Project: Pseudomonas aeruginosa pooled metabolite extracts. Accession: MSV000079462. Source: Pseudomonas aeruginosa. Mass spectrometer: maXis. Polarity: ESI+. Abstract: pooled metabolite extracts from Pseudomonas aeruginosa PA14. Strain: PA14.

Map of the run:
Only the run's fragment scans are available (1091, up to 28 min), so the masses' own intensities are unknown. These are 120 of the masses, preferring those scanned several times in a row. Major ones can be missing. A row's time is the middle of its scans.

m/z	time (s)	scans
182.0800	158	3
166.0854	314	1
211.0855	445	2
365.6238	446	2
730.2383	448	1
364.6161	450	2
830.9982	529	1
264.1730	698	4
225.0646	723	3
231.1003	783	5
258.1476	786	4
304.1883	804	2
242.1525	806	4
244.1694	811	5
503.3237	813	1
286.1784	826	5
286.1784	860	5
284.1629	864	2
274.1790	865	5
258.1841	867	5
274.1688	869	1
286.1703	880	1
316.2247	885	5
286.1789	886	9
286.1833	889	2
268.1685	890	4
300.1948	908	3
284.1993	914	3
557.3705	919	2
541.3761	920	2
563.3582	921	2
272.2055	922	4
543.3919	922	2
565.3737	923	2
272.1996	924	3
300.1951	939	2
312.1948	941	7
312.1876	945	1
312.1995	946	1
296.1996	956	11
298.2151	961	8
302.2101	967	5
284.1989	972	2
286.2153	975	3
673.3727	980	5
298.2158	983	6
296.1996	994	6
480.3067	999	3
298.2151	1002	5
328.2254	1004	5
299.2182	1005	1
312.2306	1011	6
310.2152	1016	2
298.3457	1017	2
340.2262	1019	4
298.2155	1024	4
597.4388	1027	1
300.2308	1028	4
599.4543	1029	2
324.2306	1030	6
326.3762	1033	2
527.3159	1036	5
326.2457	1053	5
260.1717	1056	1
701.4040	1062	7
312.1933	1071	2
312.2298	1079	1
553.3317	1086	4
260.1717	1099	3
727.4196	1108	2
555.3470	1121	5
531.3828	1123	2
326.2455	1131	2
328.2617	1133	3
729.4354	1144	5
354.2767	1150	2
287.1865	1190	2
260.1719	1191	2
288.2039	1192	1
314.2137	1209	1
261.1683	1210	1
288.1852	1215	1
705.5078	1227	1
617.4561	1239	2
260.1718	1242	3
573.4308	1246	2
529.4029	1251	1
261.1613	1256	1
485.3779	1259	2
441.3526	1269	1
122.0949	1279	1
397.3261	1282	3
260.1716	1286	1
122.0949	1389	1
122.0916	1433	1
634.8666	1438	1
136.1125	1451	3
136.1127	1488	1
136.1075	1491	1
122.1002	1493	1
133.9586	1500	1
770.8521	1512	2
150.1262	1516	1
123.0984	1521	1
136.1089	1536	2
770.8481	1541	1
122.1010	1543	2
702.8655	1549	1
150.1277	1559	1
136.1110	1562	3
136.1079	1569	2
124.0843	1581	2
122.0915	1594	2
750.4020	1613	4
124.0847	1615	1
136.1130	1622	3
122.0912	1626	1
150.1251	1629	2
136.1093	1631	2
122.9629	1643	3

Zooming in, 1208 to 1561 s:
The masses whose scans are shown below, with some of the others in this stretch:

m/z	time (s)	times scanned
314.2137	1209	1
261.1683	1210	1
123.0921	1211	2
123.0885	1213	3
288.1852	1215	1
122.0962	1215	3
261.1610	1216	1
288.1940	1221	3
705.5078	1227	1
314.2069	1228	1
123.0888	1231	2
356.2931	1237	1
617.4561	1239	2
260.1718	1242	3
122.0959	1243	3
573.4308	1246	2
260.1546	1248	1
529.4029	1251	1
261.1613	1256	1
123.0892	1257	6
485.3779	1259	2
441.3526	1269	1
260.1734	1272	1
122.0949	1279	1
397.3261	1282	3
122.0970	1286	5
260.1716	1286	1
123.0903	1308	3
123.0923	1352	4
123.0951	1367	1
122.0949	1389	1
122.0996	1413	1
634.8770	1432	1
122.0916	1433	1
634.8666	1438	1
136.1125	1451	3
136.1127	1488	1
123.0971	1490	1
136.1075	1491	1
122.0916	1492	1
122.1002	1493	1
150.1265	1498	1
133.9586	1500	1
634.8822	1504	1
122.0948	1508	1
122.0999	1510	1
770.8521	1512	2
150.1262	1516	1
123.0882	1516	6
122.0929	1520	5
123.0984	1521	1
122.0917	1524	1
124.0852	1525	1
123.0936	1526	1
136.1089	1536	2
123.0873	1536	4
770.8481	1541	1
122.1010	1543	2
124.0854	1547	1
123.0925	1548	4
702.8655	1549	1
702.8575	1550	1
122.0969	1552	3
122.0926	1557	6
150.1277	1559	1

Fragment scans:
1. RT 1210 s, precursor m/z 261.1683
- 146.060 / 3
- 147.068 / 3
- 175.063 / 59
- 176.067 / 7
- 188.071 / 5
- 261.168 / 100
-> Tentative composition C16H22NO2+. What was isolated is the M+1 isotope of that ion.

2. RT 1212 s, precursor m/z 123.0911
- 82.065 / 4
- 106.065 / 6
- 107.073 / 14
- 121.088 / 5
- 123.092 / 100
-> Ion formula C7H11N2+; adduct and structure open.
Peak formulas, by exact mass: 107.073 C7H9N+•; 106.065 C7H8N+ (loss of NH3); 82.065 C5H8N+ (loss of C2H3N)

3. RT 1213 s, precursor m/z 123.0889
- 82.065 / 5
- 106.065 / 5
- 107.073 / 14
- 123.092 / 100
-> Ion formula C7H11N2+; adduct and structure open.
Peak formulas, by exact mass: 123.092 precursor; 107.073 C7H9N+•; 106.065 C7H8N+ (loss of NH3); 82.065 C5H8N+ (loss of C2H3N)

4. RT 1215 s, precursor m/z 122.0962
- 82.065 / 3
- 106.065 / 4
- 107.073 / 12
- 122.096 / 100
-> C8H12N+; most likely C8H11N as [M+H]+. No structure assigned.
Chance of each structure for C8H11N [M+H]+: 34% 2,4,6-Trimethylpyridine, Cc1cc(C)nc(C)c1; 3% 2,3,6-trimethylpyridine, Cc1ccc(C)c(C)n1; 63% none of these
Peak formulas, by exact mass: 122.096 precursor; 107.073 C7H9N+•; 106.065 C7H8N+ (loss of CH4); 82.065 C5H8N+ (loss of C3H4)

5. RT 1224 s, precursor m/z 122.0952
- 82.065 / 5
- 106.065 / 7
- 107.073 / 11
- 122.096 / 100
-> C8H12N+; most likely C8H11N as [M+H]+. No structure assigned. Likely class: Pyridines and derivatives.
Chance of each structure for C8H11N [M+H]+: 34% 2,4,6-Trimethylpyridine, Cc1cc(C)nc(C)c1; 3% 2,3,6-trimethylpyridine, Cc1ccc(C)c(C)n1; 63% none of these
Peak formulas, by exact mass: 122.096 precursor; 107.073 C7H9N+•; 106.065 C7H8N+ (loss of CH4); 82.065 C5H8N+ (loss of C3H4)

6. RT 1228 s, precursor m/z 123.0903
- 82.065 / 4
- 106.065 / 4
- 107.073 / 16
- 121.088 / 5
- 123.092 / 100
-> C7H11N2+; most likely C7H10N2 as [M+H]+. No structure assigned.
Chance of each structure for C7H10N2 [M+H]+: 15% (3-methylphenyl)hydrazine, Cc1cccc(NN)c1; 5% (4-methylphenyl)hydrazine, Cc1ccc(NN)cc1; 5% 1-methyl-1-phenylhydrazine, CN(N)c1ccccc1; 75% none of these
Peak formulas, by exact mass: 107.073 C7H9N+•; 106.065 C7H8N+ (loss of NH3); 82.065 C5H8N+ (loss of C2H3N)

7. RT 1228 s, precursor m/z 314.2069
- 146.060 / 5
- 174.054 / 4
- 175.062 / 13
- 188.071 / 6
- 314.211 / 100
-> C20H28NO2+; most likely C20H27NO2 as [M+H]+. No structure assigned. Likely class: Quinolines and derivatives.
Chance of each structure for C20H27NO2 [M+H]+: 15% CCCCCCCCC=CCc1[nH]c2ccccc2c(=O)c1O (in silico); 8% 1-hydroxy-2-[(Z)-undec-4-enyl]quinolin-4-one, CCCCCCC=CCCCc1cc(=O)c2ccccc2n1O; 77% none of these
Peak formulas, by exact mass: 314.211 precursor; 188.071 C11H10NO2+ (loss of C9H18); 175.062 C10H9NO2+•; 174.054 C10H8NO2+ (loss of C10H20); 146.060 C9H8NO+ (loss of C11H20O)

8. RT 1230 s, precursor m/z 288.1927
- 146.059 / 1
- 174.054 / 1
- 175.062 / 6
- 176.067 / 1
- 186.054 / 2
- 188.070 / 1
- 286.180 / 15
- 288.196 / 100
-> Ion formula C18H26NO2+; adduct and structure open.

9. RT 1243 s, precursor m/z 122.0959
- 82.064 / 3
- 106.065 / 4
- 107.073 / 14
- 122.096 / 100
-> C8H12N+; most likely C8H11N as [M+H]+. No structure assigned.
Chance of each structure for C8H11N [M+H]+: 34% 2,4,6-Trimethylpyridine, Cc1cc(C)nc(C)c1; 3% 2,3,6-trimethylpyridine, Cc1ccc(C)c(C)n1; 63% none of these
Peak formulas, by exact mass: 122.096 precursor; 107.073 C7H9N+•; 106.065 C7H8N+ (loss of CH4); 82.064 C5H8N+ (loss of C3H4)

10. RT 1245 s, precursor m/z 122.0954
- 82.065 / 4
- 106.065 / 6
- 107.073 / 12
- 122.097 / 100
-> C8H12N+; most likely C8H11N as [M+H]+. No structure assigned.
Chance of each structure for C8H11N [M+H]+: 34% 2,4,6-Trimethylpyridine, Cc1cc(C)nc(C)c1; 3% 2,3,6-trimethylpyridine, Cc1ccc(C)c(C)n1; 63% none of these
Peak formulas, by exact mass: 122.097 precursor; 107.073 C7H9N+•; 106.065 C7H8N+ (loss of CH4); 82.065 C5H8N+ (loss of C3H4)

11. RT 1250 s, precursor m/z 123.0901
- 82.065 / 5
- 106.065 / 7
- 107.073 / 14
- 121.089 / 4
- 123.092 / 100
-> Ion formula C7H11N2+; adduct and structure open.
Peak formulas, by exact mass: 107.073 C7H9N+•; 106.065 C7H8N+ (loss of NH3); 82.065 C5H8N+ (loss of C2H3N)

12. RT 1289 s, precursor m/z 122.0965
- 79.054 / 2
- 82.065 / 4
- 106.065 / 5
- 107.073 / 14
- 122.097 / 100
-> C8H12N+; most likely C8H11N as [M+H]+. No structure assigned.
Chance of each structure for C8H11N [M+H]+: 34% 2,4,6-Trimethylpyridine, Cc1cc(C)nc(C)c1; 3% 2,3,6-trimethylpyridine, Cc1ccc(C)c(C)n1; 63% none of these
Peak formulas, by exact mass: 122.097 precursor; 107.073 C7H9N+•; 106.065 C7H8N+ (loss of CH4); 82.065 C5H8N+ (loss of C3H4); 79.054 C6H7+ (loss of C2H5N)

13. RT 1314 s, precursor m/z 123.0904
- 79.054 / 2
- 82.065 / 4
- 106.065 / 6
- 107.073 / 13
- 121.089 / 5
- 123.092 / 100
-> Ion formula C7H11N2+; adduct and structure open.
Peak formulas, by exact mass: 107.073 C7H9N+•; 106.065 C7H8N+ (loss of NH3); 82.065 C5H8N+ (loss of C2H3N); 79.054 C6H7+ (loss of CH4N2)

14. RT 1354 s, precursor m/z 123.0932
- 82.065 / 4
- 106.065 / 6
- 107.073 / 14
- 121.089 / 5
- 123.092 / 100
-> Ion formula C7H11N2+; adduct and structure open.
Peak formulas, by exact mass: 107.073 C7H9N+•; 106.065 C7H8N+ (loss of NH3); 82.065 C5H8N+ (loss of C2H3N)

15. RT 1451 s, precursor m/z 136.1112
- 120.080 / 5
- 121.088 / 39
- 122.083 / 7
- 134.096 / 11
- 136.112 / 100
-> Ion formula C9H14N+; adduct and structure open.
Peak formulas, by exact mass: 136.112 precursor; 121.088 C8H11N+•; 120.080 C8H10N+ (loss of CH4)

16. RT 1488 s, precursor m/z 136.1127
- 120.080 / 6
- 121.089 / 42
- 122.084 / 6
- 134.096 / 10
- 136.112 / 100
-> Ion formula C9H14N+; adduct and structure open.
Peak formulas, by exact mass: 136.112 precursor; 121.089 C8H11N+•; 120.080 C8H10N+ (loss of CH4)

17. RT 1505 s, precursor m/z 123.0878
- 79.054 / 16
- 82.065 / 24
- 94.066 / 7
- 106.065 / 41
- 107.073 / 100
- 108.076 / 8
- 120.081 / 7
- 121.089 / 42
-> No formula scored well. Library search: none.

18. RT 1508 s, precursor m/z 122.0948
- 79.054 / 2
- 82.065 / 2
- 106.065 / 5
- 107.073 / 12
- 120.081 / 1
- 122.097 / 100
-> C8H12N+; most likely C8H11N as [M+H]+. No structure assigned. A better scan would help confirm this.
Chance of each structure for C8H11N [M+H]+: 28% 2,4,6-Trimethylpyridine, Cc1cc(C)nc(C)c1; 72% none of these
Peak formulas, by exact mass: 122.097 precursor; 107.073 C7H9N+•; 106.065 C7H8N+ (loss of CH4); 82.065 C5H8N+ (loss of C3H4); 79.054 C6H7+ (loss of C2H5N)

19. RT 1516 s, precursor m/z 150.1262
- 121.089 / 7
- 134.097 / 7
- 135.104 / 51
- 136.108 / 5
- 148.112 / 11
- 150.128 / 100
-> Ion formula C10H16N+; adduct and structure open.
Peak formulas, by exact mass: 150.128 precursor; 135.104 C9H13N+•; 134.097 C9H12N+ (loss of CH4); 121.089 C8H11N+•

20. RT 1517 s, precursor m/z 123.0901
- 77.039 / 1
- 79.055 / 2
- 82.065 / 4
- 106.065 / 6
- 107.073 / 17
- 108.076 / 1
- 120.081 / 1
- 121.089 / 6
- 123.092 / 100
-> C7H11N2+; most likely C7H10N2 as [M+H]+. No structure assigned.
Chance of each structure for C7H10N2 [M+H]+: 15% (3-methylphenyl)hydrazine, Cc1cccc(NN)c1; 5% (4-methylphenyl)hydrazine, Cc1ccc(NN)cc1; 5% 1-methyl-1-phenylhydrazine, CN(N)c1ccccc1; 75% none of these
Peak formulas, by exact mass: 107.073 C7H9N+•; 106.065 C7H8N+ (loss of NH3); 82.065 C5H8N+ (loss of C2H3N); 79.055 C6H7+ (loss of CH4N2); 77.039 C6H5+ (loss of CH6N2)

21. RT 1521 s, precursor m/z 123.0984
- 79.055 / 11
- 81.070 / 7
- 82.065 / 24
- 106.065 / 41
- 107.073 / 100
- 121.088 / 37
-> No formula scored well. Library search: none.

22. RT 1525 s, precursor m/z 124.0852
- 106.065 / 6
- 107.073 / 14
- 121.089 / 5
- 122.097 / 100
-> Tentative composition C6H10N3+. The call may need more than this one scan.

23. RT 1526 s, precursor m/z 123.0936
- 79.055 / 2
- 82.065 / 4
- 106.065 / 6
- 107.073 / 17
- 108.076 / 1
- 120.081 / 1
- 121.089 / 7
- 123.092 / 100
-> C7H11N2+; most likely C7H10N2 as [M+H]+. No structure assigned.
Peak formulas, by exact mass: 107.073 C7H9N+•; 106.065 C7H8N+ (loss of NH3); 82.065 C5H8N+ (loss of C2H3N); 79.055 C6H7+ (loss of CH4N2)

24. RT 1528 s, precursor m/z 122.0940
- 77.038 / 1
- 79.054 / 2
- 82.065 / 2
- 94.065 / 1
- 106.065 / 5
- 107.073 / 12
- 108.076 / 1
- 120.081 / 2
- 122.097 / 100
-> No formula scored well. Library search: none.

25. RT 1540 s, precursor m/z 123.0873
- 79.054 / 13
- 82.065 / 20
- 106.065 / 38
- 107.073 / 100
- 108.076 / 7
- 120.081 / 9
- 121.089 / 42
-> No formula scored well. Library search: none.

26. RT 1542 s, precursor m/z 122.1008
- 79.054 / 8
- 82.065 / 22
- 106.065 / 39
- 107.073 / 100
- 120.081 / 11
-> No formula scored well. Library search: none.

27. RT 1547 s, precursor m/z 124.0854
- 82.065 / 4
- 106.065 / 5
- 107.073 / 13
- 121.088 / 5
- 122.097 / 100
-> Tentative composition C6H10N3+. The call may need more than this one scan.

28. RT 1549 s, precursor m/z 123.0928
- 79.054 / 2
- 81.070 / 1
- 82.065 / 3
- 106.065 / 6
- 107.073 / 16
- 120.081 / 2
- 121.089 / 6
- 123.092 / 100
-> C7H11N2+; most likely C7H10N2 as [M+H]+. No structure assigned.
Chance of each structure for C7H10N2 [M+H]+: 8% (3-methylphenyl)hydrazine, Cc1cccc(NN)c1; 5% (4-methylphenyl)hydrazine, Cc1ccc(NN)cc1; 4% 1-methyl-1-phenylhydrazine, CN(N)c1ccccc1; 83% none of these
Peak formulas, by exact mass: 107.073 C7H9N+•; 106.065 C7H8N+ (loss of NH3); 82.065 C5H8N+ (loss of C2H3N); 81.070 C6H9+ (loss of CH2N2); 79.054 C6H7+ (loss of CH4N2)

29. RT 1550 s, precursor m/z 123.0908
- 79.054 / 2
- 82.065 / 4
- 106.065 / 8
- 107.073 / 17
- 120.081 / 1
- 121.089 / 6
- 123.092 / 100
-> C7H11N2+; most likely C7H10N2 as [M+H]+. No structure assigned.
Chance of each structure for C7H10N2 [M+H]+: 15% (3-methylphenyl)hydrazine, Cc1cccc(NN)c1; 5% (4-methylphenyl)hydrazine, Cc1ccc(NN)cc1; 5% 1-methyl-1-phenylhydrazine, CN(N)c1ccccc1; 75% none of these
Peak formulas, by exact mass: 107.073 C7H9N+•; 106.065 C7H8N+ (loss of NH3); 82.065 C5H8N+ (loss of C2H3N); 79.054 C6H7+ (loss of CH4N2)

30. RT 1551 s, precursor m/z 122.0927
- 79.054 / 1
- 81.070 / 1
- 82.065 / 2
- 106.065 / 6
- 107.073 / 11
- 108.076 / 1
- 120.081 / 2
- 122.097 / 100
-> No formula scored well. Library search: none.

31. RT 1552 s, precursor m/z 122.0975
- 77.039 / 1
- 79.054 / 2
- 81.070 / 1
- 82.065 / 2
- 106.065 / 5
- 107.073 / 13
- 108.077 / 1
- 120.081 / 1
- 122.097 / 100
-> C8H12N+; most likely C8H11N as [M+H]+. No structure assigned.
Chance of each structure for C8H11N [M+H]+: 24% 2,4,6-Trimethylpyridine, Cc1cc(C)nc(C)c1; 7% 2,4-Dimethylaniline, Cc1ccc(N)c(C)c1; 4% N,N-Dimethylaniline, CN(C)c1ccccc1; 65% none of these
Peak formulas, by exact mass: 122.097 precursor; 107.073 C7H9N+•; 106.065 C7H8N+ (loss of CH4); 82.065 C5H8N+ (loss of C3H4); 81.070 C6H9+ (loss of C2H3N); 79.054 C6H7+ (loss of C2H5N); 77.039 C6H5+ (loss of C2H7N)

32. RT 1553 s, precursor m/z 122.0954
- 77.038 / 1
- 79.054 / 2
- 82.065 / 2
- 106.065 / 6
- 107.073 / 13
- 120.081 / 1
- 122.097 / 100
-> [M+H]+ of C8H11N; a weak lead is N,N-Dimethylaniline, CN(C)c1ccccc1 or something close to it. Likely class: Pyridines and derivatives.
Chance of each structure for C8H11N [M+H]+: 29% N,N-Dimethylaniline, CN(C)c1ccccc1; 5% 2,4,6-Trimethylpyridine, Cc1cc(C)nc(C)c1; 66% none of these
Peak formulas, by exact mass: 122.097 precursor; 107.073 C7H9N+•; 106.065 C7H8N+ (loss of CH4); 82.065 C5H8N+ (loss of C3H4); 79.054 C6H7+ (loss of C2H5N); 77.038 C6H5+ (loss of C2H7N)

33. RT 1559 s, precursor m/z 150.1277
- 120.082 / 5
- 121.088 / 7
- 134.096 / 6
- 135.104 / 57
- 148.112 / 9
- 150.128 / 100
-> Ion formula C10H16N+; adduct and structure open.
Peak formulas, by exact mass: 150.128 precursor; 135.104 C9H13N+•; 134.096 C9H12N+ (loss of CH4); 121.088 C8H11N+•; 120.082 C8H10N+ (loss of C2H6)

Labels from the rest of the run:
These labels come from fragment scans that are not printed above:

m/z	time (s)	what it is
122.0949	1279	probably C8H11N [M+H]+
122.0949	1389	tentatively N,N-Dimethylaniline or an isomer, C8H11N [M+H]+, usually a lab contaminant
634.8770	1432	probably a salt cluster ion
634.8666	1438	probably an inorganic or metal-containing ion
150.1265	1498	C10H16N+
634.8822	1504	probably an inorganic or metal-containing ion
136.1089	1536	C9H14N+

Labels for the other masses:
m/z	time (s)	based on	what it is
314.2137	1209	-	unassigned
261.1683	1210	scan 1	perhaps an isotope peak of C16H22NO2+
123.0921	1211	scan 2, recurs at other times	C7H11N2+ (perhaps background, or a peak's tail)
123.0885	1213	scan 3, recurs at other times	C7H11N2+ (perhaps background, or a peak's tail)
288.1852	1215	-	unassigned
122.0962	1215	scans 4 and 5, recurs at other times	probably C8H11N [M+H]+ (perhaps background, or a peak's tail)
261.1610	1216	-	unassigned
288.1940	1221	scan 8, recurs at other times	probably C18H26NO2+ (perhaps background, or a peak's tail)
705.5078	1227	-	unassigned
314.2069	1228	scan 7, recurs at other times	probably C20H27NO2 [M+H]+ (perhaps background, or a peak's tail)
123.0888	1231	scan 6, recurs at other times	probably C7H10N2 [M+H]+ (perhaps background, or a peak's tail)
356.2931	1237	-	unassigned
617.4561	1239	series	likely a PEG-type polymer or detergent, in a series with steps of C2H4O
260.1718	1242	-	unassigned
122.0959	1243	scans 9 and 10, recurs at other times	probably C8H11N [M+H]+ (perhaps background, or a peak's tail)
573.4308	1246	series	likely a PEG-type polymer or detergent, in a series with steps of C2H4O
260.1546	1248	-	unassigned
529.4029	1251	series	likely a PEG-type polymer or detergent, in a series with steps of C2H4O
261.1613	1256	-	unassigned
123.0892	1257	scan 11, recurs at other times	C7H11N2+ (perhaps background, or a peak's tail)
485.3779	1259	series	likely a PEG-type polymer or detergent, in a series with steps of C2H4O
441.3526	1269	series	likely a PEG-type polymer or detergent, in a series with steps of C2H4O
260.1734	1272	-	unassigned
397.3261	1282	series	likely a PEG-type polymer or detergent, in a series with steps of C2H4O
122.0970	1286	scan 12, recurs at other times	probably C8H11N [M+H]+ (perhaps background, or a peak's tail)
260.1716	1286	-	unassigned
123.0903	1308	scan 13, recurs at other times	C7H11N2+ (perhaps background, or a peak's tail)
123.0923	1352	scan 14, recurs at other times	C7H11N2+ (perhaps background, or a peak's tail)
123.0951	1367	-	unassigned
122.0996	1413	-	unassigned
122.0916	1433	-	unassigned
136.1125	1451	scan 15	C9H14N+
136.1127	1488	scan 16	C9H14N+
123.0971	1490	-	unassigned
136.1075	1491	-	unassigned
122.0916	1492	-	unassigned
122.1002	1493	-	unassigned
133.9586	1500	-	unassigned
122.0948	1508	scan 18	probably C8H11N [M+H]+
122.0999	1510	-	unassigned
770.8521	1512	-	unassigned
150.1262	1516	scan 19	C10H16N+
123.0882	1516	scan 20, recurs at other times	probably C7H10N2 [M+H]+ (perhaps background, or a peak's tail)
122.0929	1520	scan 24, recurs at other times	unassigned (perhaps background, or a peak's tail)
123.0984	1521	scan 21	unassigned
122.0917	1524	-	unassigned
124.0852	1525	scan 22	tentatively C6H10N3+
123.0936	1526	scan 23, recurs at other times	probably C7H10N2 [M+H]+ (perhaps background, or a peak's tail)
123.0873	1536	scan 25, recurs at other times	unassigned (perhaps background, or a peak's tail)
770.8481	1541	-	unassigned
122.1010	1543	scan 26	unassigned
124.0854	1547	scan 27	tentatively C6H10N3+
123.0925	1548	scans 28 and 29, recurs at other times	probably C7H10N2 [M+H]+ (perhaps background, or a peak's tail)
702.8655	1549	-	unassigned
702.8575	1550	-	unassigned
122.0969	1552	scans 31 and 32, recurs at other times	tentatively N,N-Dimethylaniline or an isomer, C8H11N [M+H]+, usually a lab contaminant (perhaps background, or a peak's tail)
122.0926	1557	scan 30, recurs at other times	unassigned (perhaps background, or a peak's tail)
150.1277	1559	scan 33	C10H16N+